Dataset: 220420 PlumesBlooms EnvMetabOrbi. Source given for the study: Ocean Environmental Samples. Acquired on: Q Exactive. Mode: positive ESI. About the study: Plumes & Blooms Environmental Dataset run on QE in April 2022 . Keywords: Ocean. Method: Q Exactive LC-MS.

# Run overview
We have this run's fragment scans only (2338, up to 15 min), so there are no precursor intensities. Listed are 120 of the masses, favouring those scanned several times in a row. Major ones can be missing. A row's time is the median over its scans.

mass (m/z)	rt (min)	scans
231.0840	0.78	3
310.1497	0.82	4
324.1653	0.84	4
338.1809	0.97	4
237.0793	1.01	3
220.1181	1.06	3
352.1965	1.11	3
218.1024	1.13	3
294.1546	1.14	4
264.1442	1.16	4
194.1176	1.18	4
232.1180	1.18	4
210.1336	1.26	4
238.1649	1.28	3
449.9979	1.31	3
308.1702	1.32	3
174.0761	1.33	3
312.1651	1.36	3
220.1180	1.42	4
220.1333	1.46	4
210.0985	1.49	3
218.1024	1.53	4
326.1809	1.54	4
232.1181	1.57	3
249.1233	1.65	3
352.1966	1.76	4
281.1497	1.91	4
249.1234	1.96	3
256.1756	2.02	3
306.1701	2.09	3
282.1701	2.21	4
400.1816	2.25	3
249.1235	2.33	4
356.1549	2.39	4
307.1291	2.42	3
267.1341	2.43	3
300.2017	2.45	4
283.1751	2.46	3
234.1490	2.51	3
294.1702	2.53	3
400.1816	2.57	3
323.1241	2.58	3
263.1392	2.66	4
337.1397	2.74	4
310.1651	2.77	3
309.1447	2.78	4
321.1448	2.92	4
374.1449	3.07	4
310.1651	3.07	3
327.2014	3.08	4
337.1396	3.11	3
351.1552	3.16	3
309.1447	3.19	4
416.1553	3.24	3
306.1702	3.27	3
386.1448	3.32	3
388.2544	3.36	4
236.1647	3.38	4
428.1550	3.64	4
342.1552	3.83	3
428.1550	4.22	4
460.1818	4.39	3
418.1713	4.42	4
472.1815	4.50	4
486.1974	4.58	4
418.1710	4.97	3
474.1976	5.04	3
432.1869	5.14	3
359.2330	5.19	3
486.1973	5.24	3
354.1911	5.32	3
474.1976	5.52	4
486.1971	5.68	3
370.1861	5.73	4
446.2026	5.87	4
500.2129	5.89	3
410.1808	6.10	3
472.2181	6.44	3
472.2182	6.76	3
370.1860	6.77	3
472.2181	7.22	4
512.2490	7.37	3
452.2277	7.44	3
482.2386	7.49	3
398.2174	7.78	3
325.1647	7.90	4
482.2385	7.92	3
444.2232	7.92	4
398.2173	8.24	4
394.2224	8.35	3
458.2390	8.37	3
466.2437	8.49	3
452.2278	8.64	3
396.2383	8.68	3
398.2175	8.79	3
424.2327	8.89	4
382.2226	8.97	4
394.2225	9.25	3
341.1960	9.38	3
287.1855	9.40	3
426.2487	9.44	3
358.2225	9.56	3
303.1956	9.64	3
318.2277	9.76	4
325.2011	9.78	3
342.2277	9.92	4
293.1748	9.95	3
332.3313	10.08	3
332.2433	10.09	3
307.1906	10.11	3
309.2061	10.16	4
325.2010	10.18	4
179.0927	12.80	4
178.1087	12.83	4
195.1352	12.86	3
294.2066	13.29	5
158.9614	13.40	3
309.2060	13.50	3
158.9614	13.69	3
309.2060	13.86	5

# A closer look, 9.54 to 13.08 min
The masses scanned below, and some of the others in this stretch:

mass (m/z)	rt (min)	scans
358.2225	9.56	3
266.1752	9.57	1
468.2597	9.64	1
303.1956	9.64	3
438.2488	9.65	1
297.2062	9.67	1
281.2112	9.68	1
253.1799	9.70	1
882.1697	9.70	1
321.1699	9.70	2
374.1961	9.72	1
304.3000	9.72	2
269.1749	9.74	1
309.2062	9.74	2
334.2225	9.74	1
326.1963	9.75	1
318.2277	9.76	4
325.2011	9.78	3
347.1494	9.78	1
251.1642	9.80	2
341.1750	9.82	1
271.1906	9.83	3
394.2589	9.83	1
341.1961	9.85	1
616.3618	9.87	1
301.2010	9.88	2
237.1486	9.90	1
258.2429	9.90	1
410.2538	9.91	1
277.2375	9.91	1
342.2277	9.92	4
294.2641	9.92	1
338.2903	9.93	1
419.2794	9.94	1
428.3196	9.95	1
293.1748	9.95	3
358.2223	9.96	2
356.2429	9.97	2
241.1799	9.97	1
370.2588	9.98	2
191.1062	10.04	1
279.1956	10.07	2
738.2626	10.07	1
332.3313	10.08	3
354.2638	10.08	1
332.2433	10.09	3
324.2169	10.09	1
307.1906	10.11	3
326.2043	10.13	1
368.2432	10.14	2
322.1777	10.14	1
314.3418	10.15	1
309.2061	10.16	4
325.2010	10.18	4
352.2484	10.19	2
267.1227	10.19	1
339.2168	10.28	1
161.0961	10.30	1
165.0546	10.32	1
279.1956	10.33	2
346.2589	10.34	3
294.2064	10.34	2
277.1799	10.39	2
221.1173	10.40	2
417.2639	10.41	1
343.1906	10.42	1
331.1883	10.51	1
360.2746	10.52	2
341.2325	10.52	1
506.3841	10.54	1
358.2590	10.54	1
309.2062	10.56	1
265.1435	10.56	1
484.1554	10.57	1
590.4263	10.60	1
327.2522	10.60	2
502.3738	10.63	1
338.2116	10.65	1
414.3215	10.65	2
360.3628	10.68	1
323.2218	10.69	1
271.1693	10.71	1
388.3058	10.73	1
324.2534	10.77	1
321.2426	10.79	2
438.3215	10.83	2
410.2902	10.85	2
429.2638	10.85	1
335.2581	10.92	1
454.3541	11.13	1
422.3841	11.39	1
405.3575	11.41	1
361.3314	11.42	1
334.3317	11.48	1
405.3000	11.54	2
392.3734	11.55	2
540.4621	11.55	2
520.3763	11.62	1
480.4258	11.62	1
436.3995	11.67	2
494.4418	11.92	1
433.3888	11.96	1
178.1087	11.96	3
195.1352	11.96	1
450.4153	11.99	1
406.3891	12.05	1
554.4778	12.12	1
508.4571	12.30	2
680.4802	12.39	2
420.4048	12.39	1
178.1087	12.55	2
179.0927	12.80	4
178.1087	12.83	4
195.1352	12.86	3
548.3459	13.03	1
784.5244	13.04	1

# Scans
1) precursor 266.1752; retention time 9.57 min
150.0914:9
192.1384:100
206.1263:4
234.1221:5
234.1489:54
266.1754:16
The ion is C15H24NO3+.
Peak assignments: 266.1754: C15H24NO3+ precursor; 234.1489: C14H20NO2+ loss of CH4O; 192.1384: C12H18NO+ loss of C3H6O2; 150.0914: C9H12NO+

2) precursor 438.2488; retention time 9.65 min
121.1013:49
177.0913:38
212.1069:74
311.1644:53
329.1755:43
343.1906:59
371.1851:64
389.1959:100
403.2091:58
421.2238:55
The ion is C23H36NO7+.
Peak assignments: 421.2238: C23H33O7+ loss of NH3; 389.1959: C22H29O6+; 371.1851: C22H27O5+; 343.1906: C21H27O4+; 329.1755: C20H25O4+; 311.1644: C20H23O3+; 212.1069: C14H14NO+; 177.0913: C11H13O2+; 121.1013: C9H13+

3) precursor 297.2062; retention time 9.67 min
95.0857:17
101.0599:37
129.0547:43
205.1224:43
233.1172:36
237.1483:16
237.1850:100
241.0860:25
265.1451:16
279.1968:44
Tentative composition C17H29O4+.
Peak assignments: 237.1850: C15H25O2+ loss of C2H4O2; 237.1483: C14H21O3+ loss of C3H8O; 129.0547: C6H9O3+; 101.0599: C5H9O2+; 95.0857: C7H11+

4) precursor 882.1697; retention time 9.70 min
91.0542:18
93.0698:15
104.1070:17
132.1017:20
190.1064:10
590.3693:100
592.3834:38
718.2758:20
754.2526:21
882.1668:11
Low-mass fragments fit 132.1017 C6H14NO2+, 104.1070 C5H14NO+, 93.0698 C7H9+, 91.0542 C7H7+. Commonly read as 104.1070 (choline), 91.0542 (benzyl or tropylium), though other structures fit.

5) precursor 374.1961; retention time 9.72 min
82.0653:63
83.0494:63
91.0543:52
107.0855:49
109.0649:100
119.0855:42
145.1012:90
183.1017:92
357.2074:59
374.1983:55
Level 4: C21H28NO5+.
Peak assignments: 374.1983: C21H28NO5+ precursor; 183.1017: C10H15O3+; 145.1012: C11H13+; 119.0855: C9H11+; 109.0649: C7H9O+; 107.0855: C8H11+; 91.0543: C7H7+; 83.0494: C5H7O+

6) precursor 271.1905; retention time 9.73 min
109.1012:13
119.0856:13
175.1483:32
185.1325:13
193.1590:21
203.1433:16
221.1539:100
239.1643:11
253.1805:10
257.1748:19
Level 3: related to the [M+H]+ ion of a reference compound, CC(C(=O)O)=C1CCC2(C)CCC(O)C(C)C2C1=O, with +H4 (+4.0313 Da). Likely C15H26O4, observed as [M+H]+. The scaffold is a hypothesis.
Peak assignments: 253.1805: C15H25O3+ loss of H2O; 221.1539: C14H21O2+; 203.1433: C14H19O+; 193.1590: C13H21O+ loss of C2H6O3; 185.1325: C14H17+; 175.1483: C13H19+; 119.0856: C9H11+; 109.1012: C8H13+

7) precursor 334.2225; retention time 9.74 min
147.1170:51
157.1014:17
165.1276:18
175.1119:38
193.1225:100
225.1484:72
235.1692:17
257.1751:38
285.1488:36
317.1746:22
Likely formula C16H28O6 ([M+NH4]+, ion C16H32NO6+).
Peak assignments: 257.1751: C14H25O4+ loss of C2H7NO2; 235.1692: C15H23O2+; 225.1484: C13H21O3+; 175.1119: C12H15O+; 165.1276: C11H17O+; 157.1014: C12H13+; 147.1170: C11H15+

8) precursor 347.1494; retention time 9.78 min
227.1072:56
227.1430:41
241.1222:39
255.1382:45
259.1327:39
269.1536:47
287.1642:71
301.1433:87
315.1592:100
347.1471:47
The ion is C19H23O6+.
Peak assignments: 347.1471: C19H23O6+ precursor; 301.1433: C18H21O4+ loss of CH2O2; 269.1536: C18H21O2+ loss of CH2O4; 259.1327: C16H19O3+ loss of C3H4O3; 255.1382: C17H19O2+ loss of C2H4O4; 241.1222: C16H17O2+; 227.1430: C16H19O+; 227.1072: C15H15O2+

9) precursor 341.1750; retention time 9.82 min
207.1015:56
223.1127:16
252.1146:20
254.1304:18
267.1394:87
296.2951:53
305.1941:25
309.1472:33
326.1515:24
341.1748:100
The ion is C21H25O4+.

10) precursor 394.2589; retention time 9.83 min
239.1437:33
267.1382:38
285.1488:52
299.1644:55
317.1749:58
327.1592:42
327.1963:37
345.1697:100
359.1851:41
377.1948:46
Tentative composition C22H36NO5+.
Peak assignments: 327.1963: C21H27O3+; 317.1749: C19H25O4+; 299.1644: C19H23O3+

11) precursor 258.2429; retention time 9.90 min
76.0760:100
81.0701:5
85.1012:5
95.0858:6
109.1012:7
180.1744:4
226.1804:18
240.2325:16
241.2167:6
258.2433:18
Likely formula C15H31NO2 ([M+H]+, ion C15H32NO2+).
Peak assignments: 258.2433: C15H32NO2+ precursor; 241.2167: C15H29O2+ loss of NH3; 240.2325: C15H30NO+ loss of H2O; 180.1744: C12H22N+; 109.1012: C8H13+; 95.0858: C7H11+; 85.1012: C6H13+; 81.0701: C6H9+; 76.0760: C3H10NO+

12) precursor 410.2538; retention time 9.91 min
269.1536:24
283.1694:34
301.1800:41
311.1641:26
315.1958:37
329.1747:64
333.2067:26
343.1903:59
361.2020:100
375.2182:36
Likely formula C22H32O6 ([M+NH4]+, ion C22H36NO6+).
Peak assignments: 361.2020: C21H29O5+; 343.1903: C21H27O4+; 333.2067: C20H29O4+ loss of C2H7NO2; 329.1747: C20H25O4+; 315.1958: C20H27O3+; 311.1641: C20H23O3+; 301.1800: C19H25O3+; 283.1694: C19H23O2+

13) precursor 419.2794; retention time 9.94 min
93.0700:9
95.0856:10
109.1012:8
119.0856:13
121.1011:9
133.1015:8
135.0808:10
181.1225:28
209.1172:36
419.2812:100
Tentatively smenopyrone, CCc1oc(C(C)C(O)C(C)C2=C(C)C(=O)C(C)C(C(C)CC)O2)c(C)c(=O)c1C or a related isomer (C25H38O5, [M+H]+).
Structure candidates for C25H38O5 [M+H]+, most likely first: smenopyrone, CCc1oc(C(C)C(O)C(C)C2=C(C)C(=O)C(C)C(C(C)CC)O2)c(C)c(=O)c1C (17%); not listed (83%)
Peak assignments: 419.2812: C25H39O5+ precursor; 209.1172: C12H17O3+; 181.1225: C11H17O2+; 135.0808: C9H11O+; 133.1015: C10H13+; 121.1011: C9H13+; 119.0856: C9H11+; 109.1012: C8H13+; 95.0856: C7H11+; 93.0700: C7H9+

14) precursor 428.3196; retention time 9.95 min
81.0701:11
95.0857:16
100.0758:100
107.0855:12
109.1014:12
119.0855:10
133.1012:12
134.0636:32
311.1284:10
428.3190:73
Candidate ion formulas, none certain: C24H46NO3S+ 0.51. The first would be C24H45NO3S as [M+H]+. Assuming C24H46NO3S+: fragment formulas: 134.0636 C5H12NOS+, 133.1012 C10H13+, 119.0855 C9H11+, 109.1014 C8H13+, 107.0855 C8H11+, 100.0758 C5H10NO+, 95.0857 C7H11+, 81.0701 C6H9+.

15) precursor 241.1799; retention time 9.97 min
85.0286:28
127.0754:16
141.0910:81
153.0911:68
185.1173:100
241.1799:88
The ion is C14H25O3+.
Peak assignments: 241.1799: C14H25O3+ precursor; 185.1173: C10H17O3+ loss of C4H8; 153.0911: C9H13O2+ loss of C5H12O; 141.0910: C8H13O2+; 127.0754: C7H11O2+; 85.0286: C4H5O2+

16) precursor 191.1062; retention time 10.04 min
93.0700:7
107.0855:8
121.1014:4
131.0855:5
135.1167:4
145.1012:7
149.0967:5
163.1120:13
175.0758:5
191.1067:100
The ion is C12H15O2+.
Peak assignments: 191.1067: C12H15O2+ precursor; 175.0758: C11H11O2+ loss of CH4; 163.1120: C11H15O+ loss of CO; 149.0967: C10H13O+ loss of C2H2O; 145.1012: C11H13+ loss of CH2O2; 135.1167: C10H15+ loss of C2O2; 131.0855: C10H11+ loss of C2H4O2; 121.1014: C9H13+ loss of C3H2O2; 107.0855: C8H11+ loss of C4H4O2; 93.0700: C7H9+ loss of C5H6O2

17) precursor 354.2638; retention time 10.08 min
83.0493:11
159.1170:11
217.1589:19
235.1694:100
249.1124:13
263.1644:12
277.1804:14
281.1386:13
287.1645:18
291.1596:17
Likely formula C20H32O4 ([M+NH4]+, ion C20H36NO4+).
Peak assignments: 277.1804: C17H25O3+; 235.1694: C15H23O2+; 159.1170: C12H15+; 83.0493: C5H7O+

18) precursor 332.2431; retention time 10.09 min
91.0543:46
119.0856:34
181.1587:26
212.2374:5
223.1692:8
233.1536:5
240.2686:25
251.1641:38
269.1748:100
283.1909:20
The ion is C17H34NO5+.
Peak assignments: 283.1909: C16H27O4+; 269.1748: C15H25O4+; 251.1641: C15H23O3+; 233.1536: C15H21O2+; 223.1692: C14H23O2+; 212.2374: C14H30N+; 181.1587: C12H21O+; 119.0856: C9H11+; 91.0543: C7H7+

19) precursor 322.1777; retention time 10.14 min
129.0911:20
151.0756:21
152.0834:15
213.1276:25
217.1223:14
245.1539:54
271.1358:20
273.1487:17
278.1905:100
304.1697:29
Low-mass fragments fit 151.0756 C9H11O2+, 129.0911 C7H13O2+.

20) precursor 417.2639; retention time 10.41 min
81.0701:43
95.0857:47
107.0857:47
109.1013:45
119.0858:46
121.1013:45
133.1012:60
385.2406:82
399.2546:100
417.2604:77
Neutral losses: H2O to 399.2546. Low-mass fragments fit 133.1012 C10H13+, 121.1013 C9H13+, 119.0858 C9H11+, 109.1013 C8H13+, 107.0857 C8H11+, 95.0857 C7H11+, 81.0701 C6H9+.

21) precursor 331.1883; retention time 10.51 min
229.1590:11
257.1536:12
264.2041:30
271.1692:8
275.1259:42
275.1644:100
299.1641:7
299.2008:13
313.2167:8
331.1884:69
Likely formula C18H28O4 ([M+Na]+, ion C18H28NaO4+). Another ion of the same compound would help confirm this.
Peak assignments: 331.1884: C18H28NaO4+ precursor; 275.1644: C17H23O3+; 275.1259: C14H20NaO4+ loss of C4H8; 271.1692: C18H23O2+; 257.1536: C17H21O2+; 229.1590: C16H21O+

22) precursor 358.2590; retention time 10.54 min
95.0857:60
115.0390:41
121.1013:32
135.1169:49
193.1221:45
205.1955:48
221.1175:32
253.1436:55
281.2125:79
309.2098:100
Likely formula C19H32O5 ([M+NH4]+, ion C19H36NO5+).
Peak assignments: 205.1955: C15H25+; 193.1221: C12H17O2+; 135.1169: C10H15+; 121.1013: C9H13+; 115.0390: C5H7O3+; 95.0857: C7H11+

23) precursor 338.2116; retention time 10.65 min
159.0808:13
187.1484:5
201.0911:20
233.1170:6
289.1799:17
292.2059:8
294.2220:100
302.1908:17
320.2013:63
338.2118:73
The ion is C22H28NO2+.
Peak assignments: 338.2118: C22H28NO2+ precursor; 320.2013: C22H26NO+ loss of H2O; 302.1908: C22H24N+ loss of 2 H2O; 294.2220: C21H28N+ loss of CO2; 292.2059: C21H26N+ loss of CH2O2; 201.0911: C13H13O2+; 187.1484: C14H19+; 159.0808: C11H11O+

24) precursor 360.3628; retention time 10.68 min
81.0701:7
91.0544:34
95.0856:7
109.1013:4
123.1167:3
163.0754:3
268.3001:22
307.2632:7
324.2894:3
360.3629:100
[M]+ of C25H46N: Cetalkonium, CCCCCCCCCCCCCCCC[N+](C)(C)Cc1ccccc1, or an isomer much like it.
Structure candidates for C25H46N [M]+, most likely first: Cetalkonium, CCCCCCCCCCCCCCCC[N+](C)(C)Cc1ccccc1 (45%); not listed (55%)
Peak assignments: 360.3629: C25H46N+ precursor; 268.3001: C18H38N+ loss of C7H8; 123.1167: C9H15+; 109.1013: C8H13+; 95.0856: C7H11+; 91.0544: C7H7+; 81.0701: C6H9+

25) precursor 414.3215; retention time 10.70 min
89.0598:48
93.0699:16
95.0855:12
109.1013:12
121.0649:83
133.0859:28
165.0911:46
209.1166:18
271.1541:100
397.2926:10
The ion is C23H44NO5+.
Peak assignments: 271.1541: C14H23O5+; 209.1166: C12H17O3+; 165.0911: C10H13O2+; 121.0649: C8H9O+; 109.1013: C8H13+; 95.0855: C7H11+; 93.0699: C7H9+

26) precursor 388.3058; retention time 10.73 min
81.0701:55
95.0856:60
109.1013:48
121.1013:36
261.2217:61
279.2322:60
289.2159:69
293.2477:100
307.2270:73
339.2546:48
Likely formula C21H38O5 ([M+NH4]+, ion C21H42NO5+).
Peak assignments: 307.2270: C19H31O3+; 293.2477: C19H33O2+; 289.2159: C19H29O2+; 279.2322: C18H31O2+; 261.2217: C18H29O+; 121.1013: C9H13+; 109.1013: C8H13+; 95.0856: C7H11+; 81.0701: C6H9+

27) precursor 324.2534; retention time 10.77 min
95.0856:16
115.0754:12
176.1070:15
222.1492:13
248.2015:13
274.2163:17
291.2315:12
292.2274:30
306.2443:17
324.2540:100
The ion is C19H34NO3+.
Peak assignments: 324.2540: C19H34NO3+ precursor; 292.2274: C18H30NO2+ loss of CH4O; 274.2163: C18H28NO+; 248.2015: C16H26NO+ loss of C3H8O2; 222.1492: C13H20NO2+; 176.1070: C11H14NO+; 115.0754: C6H11O2+; 95.0856: C7H11+

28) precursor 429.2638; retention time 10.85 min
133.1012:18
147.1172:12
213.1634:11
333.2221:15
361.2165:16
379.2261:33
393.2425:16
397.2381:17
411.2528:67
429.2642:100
The ion is C26H37O5+.
Peak assignments: 429.2642: C26H37O5+ precursor; 411.2528: C26H35O4+ loss of H2O; 397.2381: C25H33O4+ loss of CH4O; 393.2425: C26H33O3+ loss of 2 H2O; 379.2261: C25H31O3+; 361.2165: C25H29O2+; 333.2221: C24H29O+; 213.1634: C16H21+; 147.1172: C11H15+; 133.1012: C10H13+

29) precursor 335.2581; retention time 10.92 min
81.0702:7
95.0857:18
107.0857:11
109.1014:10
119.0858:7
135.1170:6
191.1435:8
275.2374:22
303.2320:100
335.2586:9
Likely formula C21H34O3 ([M+H]+, ion C21H35O3+).
Peak assignments: 335.2586: C21H35O3+ precursor; 303.2320: C20H31O2+ loss of CH4O; 275.2374: C19H31O+ loss of C2H4O2; 191.1435: C13H19O+; 135.1170: C10H15+; 119.0858: C9H11+; 109.1014: C8H13+; 107.0857: C8H11+; 95.0857: C7H11+; 81.0702: C6H9+

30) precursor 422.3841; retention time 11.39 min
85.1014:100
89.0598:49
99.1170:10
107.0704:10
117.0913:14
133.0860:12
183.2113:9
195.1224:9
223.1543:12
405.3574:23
Tentatively 2-[2-[2-(2-pentadecoxyethoxy)ethoxy]ethoxy]ethanol, CCCCCCCCCCCCCCCOCCOCCOCCOCCO or a related isomer (C23H48O5, [M+NH4]+).
Structure candidates for C23H48O5 [M+NH4]+, most likely first: 2-[2-[2-(2-pentadecoxyethoxy)ethoxy]ethoxy]ethanol, CCCCCCCCCCCCCCCOCCOCCOCCOCCO (38%); 1-[2-[2-[2-(2-ethoxyethoxy)ethoxy]ethoxy]ethoxy]tridecane, CCCCCCCCCCCCCOCCOCCOCCOCCOCC (4%); CC(C)CCCC(C)CCCC(C)CCOCCOCCOCCOCCO (3%); not listed (55%)
Peak assignments: 405.3574: C23H49O5+ loss of NH3; 223.1543: C10H23O5+; 195.1224: C8H19O5+; 183.2113: C13H27+; 117.0913: C6H13O2+; 107.0704: C4H11O3+; 99.1170: C7H15+; 85.1014: C6H13+

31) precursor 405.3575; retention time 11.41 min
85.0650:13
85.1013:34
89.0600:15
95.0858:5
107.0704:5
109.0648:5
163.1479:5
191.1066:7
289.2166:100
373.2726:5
Appears at about the same time as scan 30, and together they fit one molecule, C23H48O5, as [M+NH4]+ there and [M+H]+ here. That would make the ion C23H49O5+.

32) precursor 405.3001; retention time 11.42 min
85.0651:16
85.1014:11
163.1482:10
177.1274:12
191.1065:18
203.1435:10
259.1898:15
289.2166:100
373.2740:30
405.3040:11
The ion is C25H41O4+.
Peak assignments: 405.3040: C25H41O4+ precursor; 373.2740: C24H37O3+ loss of CH4O; 289.2166: C19H29O2+; 259.1898: C14H27O4+; 203.1435: C14H19O+; 191.1065: C12H15O2+; 177.1274: C12H17O+; 163.1482: C12H19+; 85.1014: C6H13+; 85.0651: C5H9O+

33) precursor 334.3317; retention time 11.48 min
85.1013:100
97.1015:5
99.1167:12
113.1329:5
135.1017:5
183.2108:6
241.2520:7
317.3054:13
Likely formula C19H40O3 ([M+NH4]+, ion C19H44NO3+).
Structure candidates for C19H40O3 [M+NH4]+, most likely first: CCCCCCCCCCCCCOCC(C)OCC(C)O (in silico) (18%); not listed (82%)
Peak assignments: 317.3054: C19H41O3+ loss of NH3; 241.2520: C16H33O+; 183.2108: C13H27+; 135.1017: C6H15O3+; 113.1329: C8H17+; 99.1167: C7H15+; 97.1015: C7H13+; 85.1013: C6H13+

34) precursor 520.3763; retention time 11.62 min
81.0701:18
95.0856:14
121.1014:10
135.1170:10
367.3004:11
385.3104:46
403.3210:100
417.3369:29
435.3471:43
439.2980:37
Candidate ion formulas, none certain: C27H55NO6P+ 0.85. The first would be C27H54NO6P as [M+H]+. Assuming C27H55NO6P+: peaks explained: 439.2980 C25H44O4P+, 417.3369 C27H45O3+, 403.3210 C26H43O3+, 385.3104 C26H41O2+, 367.3004 C26H39O+, 135.1170 C10H15+, 121.1014 C9H13+, 95.0856 C7H11+, 81.0701 C6H9+.

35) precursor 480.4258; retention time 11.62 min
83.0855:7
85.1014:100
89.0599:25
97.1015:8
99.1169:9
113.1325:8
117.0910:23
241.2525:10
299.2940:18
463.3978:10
Likely formula C26H54O6 ([M+NH4]+, ion C26H58NO6+).
Structure candidates for C26H54O6 [M+NH4]+, most likely first: CCCCCCCCCCCCCOCC(C)OCC(C)OCC(C)OCCOCCO (47%); not listed (53%)
Peak assignments: 241.2525: C16H33O+; 117.0910: C6H13O2+; 113.1325: C8H17+; 99.1169: C7H15+; 97.1015: C7H13+; 85.1014: C6H13+; 83.0855: C6H11+

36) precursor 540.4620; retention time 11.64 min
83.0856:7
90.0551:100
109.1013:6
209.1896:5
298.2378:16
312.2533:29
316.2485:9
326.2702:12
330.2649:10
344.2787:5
Likely formula C32H61NO5 ([M+H]+, ion C32H62NO5+). Class: Carboxylic acids and derivatives.
Peak assignments: 330.2649: C18H36NO4+; 326.2702: C19H36NO3+; 316.2485: C17H34NO4+; 312.2533: C18H34NO3+; 298.2378: C17H32NO3+; 209.1896: C14H25O+; 109.1013: C8H13+; 90.0551: C3H8NO2+; 83.0856: C6H11+

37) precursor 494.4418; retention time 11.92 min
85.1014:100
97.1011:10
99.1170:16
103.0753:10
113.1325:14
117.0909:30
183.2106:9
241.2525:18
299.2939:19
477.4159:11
Likely formula C27H56O6 ([M+NH4]+, ion C27H60NO6+). Class: Organooxygen compounds.
Peak assignments: 477.4159: C27H57O6+ loss of NH3; 241.2525: C16H33O+; 183.2106: C13H27+; 117.0909: C6H13O2+; 113.1325: C8H17+; 103.0753: C5H11O2+; 99.1170: C7H15+; 97.1011: C7H13+; 85.1014: C6H13+

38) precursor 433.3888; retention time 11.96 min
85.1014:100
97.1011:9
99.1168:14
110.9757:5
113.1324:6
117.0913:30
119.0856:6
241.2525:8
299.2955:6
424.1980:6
The ion is C25H53O5+.
Peak assignments: 299.2955: C19H39O2+; 241.2525: C16H33O+; 119.0856: C9H11+; 117.0913: C6H13O2+; 113.1324: C8H17+; 99.1168: C7H15+; 97.1011: C7H13+; 85.1014: C6H13+

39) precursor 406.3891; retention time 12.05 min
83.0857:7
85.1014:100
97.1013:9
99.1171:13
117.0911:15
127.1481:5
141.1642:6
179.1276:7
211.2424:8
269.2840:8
Likely formula C23H48O4 ([M+NH4]+, ion C23H52NO4+).
Peak assignments: 211.2424: C15H31+; 179.1276: C8H19O4+; 141.1642: C10H21+; 127.1481: C9H19+; 117.0911: C6H13O2+; 99.1171: C7H15+; 97.1013: C7H13+; 85.1014: C6H13+; 83.0857: C6H11+

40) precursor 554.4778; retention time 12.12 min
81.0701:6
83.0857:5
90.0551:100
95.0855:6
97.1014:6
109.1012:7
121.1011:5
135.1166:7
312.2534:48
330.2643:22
Likely formula C33H63NO5 ([M+H]+, ion C33H64NO5+).
Structure candidates for C33H63NO5 [M+H]+, most likely first: COC(=O)CNC(=O)CC(CCCCCCCCCC(C)C)OC(=O)CCCCCCCCCCCC(C)C (in silico) (21%); not listed (79%)
Peak assignments: 330.2643: C18H36NO4+; 312.2534: C18H34NO3+; 135.1166: C10H15+; 121.1011: C9H13+; 109.1012: C8H13+; 97.1014: C7H13+; 95.0855: C7H11+; 90.0551: C3H8NO2+; 83.0857: C6H11+; 81.0701: C6H9+

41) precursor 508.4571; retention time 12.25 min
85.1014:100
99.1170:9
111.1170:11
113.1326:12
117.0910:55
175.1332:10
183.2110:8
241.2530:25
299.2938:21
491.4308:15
Likely formula C28H58O6 ([M+NH4]+, ion C28H62NO6+).
Structure candidates for C28H58O6 [M+NH4]+, most likely first: CCCCCCCCCCCCCOCC(C)OCC(C)OCC(C)OCC(C)OCC(C)O (in silico) (17%); not listed (83%)
Peak assignments: 491.4308: C28H59O6+ loss of NH3; 241.2530: C16H33O+; 183.2110: C13H27+; 175.1332: C9H19O3+; 117.0910: C6H13O2+; 113.1326: C8H17+; 111.1170: C8H15+; 99.1170: C7H15+; 85.1014: C6H13+

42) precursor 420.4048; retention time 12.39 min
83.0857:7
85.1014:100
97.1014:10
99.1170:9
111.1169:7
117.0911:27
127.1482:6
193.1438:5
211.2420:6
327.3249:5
Likely formula C24H50O4 ([M+NH4]+, ion C24H54NO4+).
Structure candidates for C24H50O4 [M+NH4]+, most likely first: CCCCCCCCCCCCCCCOCC(C)OCC(C)OCC(C)O (in silico) (15%); 2-[2-(2-pentadecoxypropoxy)propoxy]propan-1-ol, CCCCCCCCCCCCCCCOC(C)COC(C)COC(C)CO (5%); not listed (80%)
Peak assignments: 211.2420: C15H31+; 193.1438: C9H21O4+; 127.1482: C9H19+; 117.0911: C6H13O2+; 111.1169: C8H15+; 99.1170: C7H15+; 97.1014: C7H13+; 85.1014: C6H13+; 83.0857: C6H11+

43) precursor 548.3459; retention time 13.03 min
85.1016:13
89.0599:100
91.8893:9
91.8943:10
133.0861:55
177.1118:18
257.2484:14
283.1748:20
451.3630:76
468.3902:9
Likely formula C24H50O10S ([M+NH4]+, ion C24H54NO10S+).
Peak assignments: 451.3630: C24H51O7+ loss of H3NO3S; 283.1748: C12H27O7+; 257.2484: C16H33O2+; 177.1118: C8H17O4+; 133.0861: C6H13O3+; 89.0599: C4H9O2+; 85.1016: C6H13+

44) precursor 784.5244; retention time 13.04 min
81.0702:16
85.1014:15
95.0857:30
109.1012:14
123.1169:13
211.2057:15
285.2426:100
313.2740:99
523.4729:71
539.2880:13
Fragments are those of a sulfoquinovosyldiacylglycerol. Mass fits SQDG 14:0_16:0, C39H74O12S, as [M+NH4]+.
Peak assignments: 539.2880: C25H47O10S+; 523.4729: C33H63O4+; 313.2740: C19H37O3+; 285.2426: C17H33O3+; 211.2057: C14H27O+; 123.1169: C9H15+; 109.1012: C8H13+; 95.0857: C7H11+; 85.1014: C6H13+; 81.0702: C6H9+

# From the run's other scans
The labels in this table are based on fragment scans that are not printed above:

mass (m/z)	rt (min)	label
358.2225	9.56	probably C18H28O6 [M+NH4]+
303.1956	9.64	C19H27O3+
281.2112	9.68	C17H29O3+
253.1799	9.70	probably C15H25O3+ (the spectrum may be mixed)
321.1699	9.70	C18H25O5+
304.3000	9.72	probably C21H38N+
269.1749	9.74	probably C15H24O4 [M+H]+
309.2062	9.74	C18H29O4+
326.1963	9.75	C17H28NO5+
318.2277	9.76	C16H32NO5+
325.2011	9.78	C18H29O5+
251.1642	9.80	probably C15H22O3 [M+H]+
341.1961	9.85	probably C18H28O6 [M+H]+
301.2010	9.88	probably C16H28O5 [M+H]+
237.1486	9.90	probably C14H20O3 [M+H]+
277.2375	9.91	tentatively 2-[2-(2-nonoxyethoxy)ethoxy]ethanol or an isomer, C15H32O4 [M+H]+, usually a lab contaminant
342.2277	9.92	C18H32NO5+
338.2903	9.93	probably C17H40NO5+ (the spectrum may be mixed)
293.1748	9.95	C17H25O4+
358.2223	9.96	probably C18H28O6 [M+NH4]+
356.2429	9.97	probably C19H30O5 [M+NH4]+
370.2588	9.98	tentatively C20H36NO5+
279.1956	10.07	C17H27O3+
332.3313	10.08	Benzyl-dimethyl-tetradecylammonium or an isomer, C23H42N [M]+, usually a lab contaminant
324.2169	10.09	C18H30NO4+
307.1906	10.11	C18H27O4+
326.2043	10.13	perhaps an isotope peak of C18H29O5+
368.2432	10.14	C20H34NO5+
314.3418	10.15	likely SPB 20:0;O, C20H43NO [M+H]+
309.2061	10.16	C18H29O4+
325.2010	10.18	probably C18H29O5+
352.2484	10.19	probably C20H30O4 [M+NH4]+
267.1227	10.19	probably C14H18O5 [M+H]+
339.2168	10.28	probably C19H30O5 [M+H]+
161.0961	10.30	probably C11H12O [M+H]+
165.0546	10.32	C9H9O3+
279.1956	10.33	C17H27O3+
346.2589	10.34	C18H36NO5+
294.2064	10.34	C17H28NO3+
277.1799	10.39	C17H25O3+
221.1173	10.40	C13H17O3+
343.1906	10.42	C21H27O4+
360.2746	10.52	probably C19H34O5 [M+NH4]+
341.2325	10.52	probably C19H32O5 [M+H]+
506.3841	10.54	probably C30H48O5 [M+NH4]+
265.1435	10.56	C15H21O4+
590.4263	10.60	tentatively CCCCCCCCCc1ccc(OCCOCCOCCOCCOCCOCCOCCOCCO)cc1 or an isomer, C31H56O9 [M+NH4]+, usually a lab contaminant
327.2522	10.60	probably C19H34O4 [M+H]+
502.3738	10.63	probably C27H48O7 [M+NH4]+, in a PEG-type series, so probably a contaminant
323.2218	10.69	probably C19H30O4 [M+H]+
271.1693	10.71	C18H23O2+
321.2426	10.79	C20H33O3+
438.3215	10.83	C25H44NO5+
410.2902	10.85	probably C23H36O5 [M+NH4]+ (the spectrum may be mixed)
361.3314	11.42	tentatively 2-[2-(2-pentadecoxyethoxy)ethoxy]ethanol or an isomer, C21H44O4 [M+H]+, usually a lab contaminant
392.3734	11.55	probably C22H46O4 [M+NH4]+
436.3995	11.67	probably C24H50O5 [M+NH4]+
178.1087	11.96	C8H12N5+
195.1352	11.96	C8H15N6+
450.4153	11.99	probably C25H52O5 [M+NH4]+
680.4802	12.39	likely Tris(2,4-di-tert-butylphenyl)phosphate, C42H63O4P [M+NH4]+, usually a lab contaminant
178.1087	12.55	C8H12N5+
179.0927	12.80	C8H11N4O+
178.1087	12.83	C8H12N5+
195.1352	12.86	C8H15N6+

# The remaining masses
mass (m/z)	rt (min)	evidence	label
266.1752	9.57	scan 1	C15H24NO3+
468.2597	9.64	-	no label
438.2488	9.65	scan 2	C23H36NO7+
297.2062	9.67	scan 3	tentatively C17H29O4+
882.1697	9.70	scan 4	no label
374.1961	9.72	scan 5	C21H28NO5+
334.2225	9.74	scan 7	probably C16H28O6 [M+NH4]+
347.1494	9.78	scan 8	C19H23O6+
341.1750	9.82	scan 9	probably C21H25O4+
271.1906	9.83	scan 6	probably C15H26O4 [M+H]+
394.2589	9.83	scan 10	tentatively C22H36NO5+
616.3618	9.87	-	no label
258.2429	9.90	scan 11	probably C15H31NO2 [M+H]+
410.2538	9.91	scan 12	probably C22H32O6 [M+NH4]+
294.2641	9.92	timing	probably [M+NH4]+ of the molecule that gives 277.2375 (tentatively 2-[2-(2-nonoxyethoxy)ethoxy]ethanol or an isomer), usually a lab contaminant
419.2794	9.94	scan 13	tentatively smenopyrone or an isomer, C25H38O5 [M+H]+
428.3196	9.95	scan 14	no label
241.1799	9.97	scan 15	C14H25O3+
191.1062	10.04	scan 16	C12H15O2+
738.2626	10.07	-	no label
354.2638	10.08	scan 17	probably C20H32O4 [M+NH4]+
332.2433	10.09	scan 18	C17H34NO5+
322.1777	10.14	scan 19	no label
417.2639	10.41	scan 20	no label
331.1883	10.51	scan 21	probably C18H28O4 [M+Na]+
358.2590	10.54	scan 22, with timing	probably [M+NH4]+ of the molecule that gives 341.2325 (C19H32O5)
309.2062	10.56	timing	probably [M+H]+ of the molecule that gives 331.1883 (C18H28O4)
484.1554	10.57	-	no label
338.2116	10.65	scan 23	C22H28NO2+
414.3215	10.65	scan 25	C23H44NO5+, in a PEG-type series, so probably a contaminant
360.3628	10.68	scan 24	Cetalkonium or an isomer, C25H46N [M]+, usually a lab contaminant
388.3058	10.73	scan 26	probably C21H38O5 [M+NH4]+
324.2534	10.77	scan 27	C19H34NO3+
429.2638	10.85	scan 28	C26H37O5+
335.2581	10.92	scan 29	probably C21H34O3 [M+H]+
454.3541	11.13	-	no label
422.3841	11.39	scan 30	tentatively 2-[2-[2-(2-pentadecoxyethoxy)ethoxy]ethoxy]ethanol or an isomer, C23H48O5 [M+NH4]+, usually a lab contaminant
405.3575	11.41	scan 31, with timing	probably [M+H]+ of the molecule that gives 422.3841 (C23H48O5), usually a lab contaminant
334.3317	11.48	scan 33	probably C19H40O3 [M+NH4]+
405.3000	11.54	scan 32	C25H41O4+
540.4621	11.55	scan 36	probably C32H61NO5 [M+H]+
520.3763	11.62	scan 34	no label
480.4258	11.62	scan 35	probably C26H54O6 [M+NH4]+
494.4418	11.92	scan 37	probably C27H56O6 [M+NH4]+
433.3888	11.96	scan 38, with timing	probably [M+H]+ of the molecule that gives 450.4153 (C25H52O5)
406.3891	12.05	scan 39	probably C23H48O4 [M+NH4]+
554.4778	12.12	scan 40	probably C33H63NO5 [M+H]+
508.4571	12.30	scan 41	probably C28H58O6 [M+NH4]+
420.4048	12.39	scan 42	probably C24H50O4 [M+NH4]+
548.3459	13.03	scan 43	probably C24H50O10S [M+NH4]+
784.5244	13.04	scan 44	SQDG 14:0_16:0, C39H74O12S [M+NH4]+

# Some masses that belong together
- At 9.91 min, 2 masses probably come from one molecule, tentatively 2-[2-(2-nonoxyethoxy)ethoxy]ethanol or an isomer (C15H32O4), usually a lab contaminant: 277.2375 [M+H]+ and 294.2641 [M+NH4]+.
- At 10.51 min, 2 masses probably come from one molecule, C18H28O4: 331.1883 [M+Na]+ and 309.2062 [M+H]+.
- At 10.52 min, 2 masses probably come from one molecule, C19H32O5: 341.2325 [M+H]+ and 358.2590 [M+NH4]+.
- At 11.39 min, 2 masses probably come from one molecule, tentatively 2-[2-[2-(2-pentadecoxyethoxy)ethoxy]ethoxy]ethanol or an isomer (C23H48O5), usually a lab contaminant: 422.3841 [M+NH4]+ and 405.3575 [M+H]+.
- At 11.99 min, 2 masses probably come from one molecule, C25H52O5: 450.4153 [M+NH4]+ and 433.3888 [M+H]+.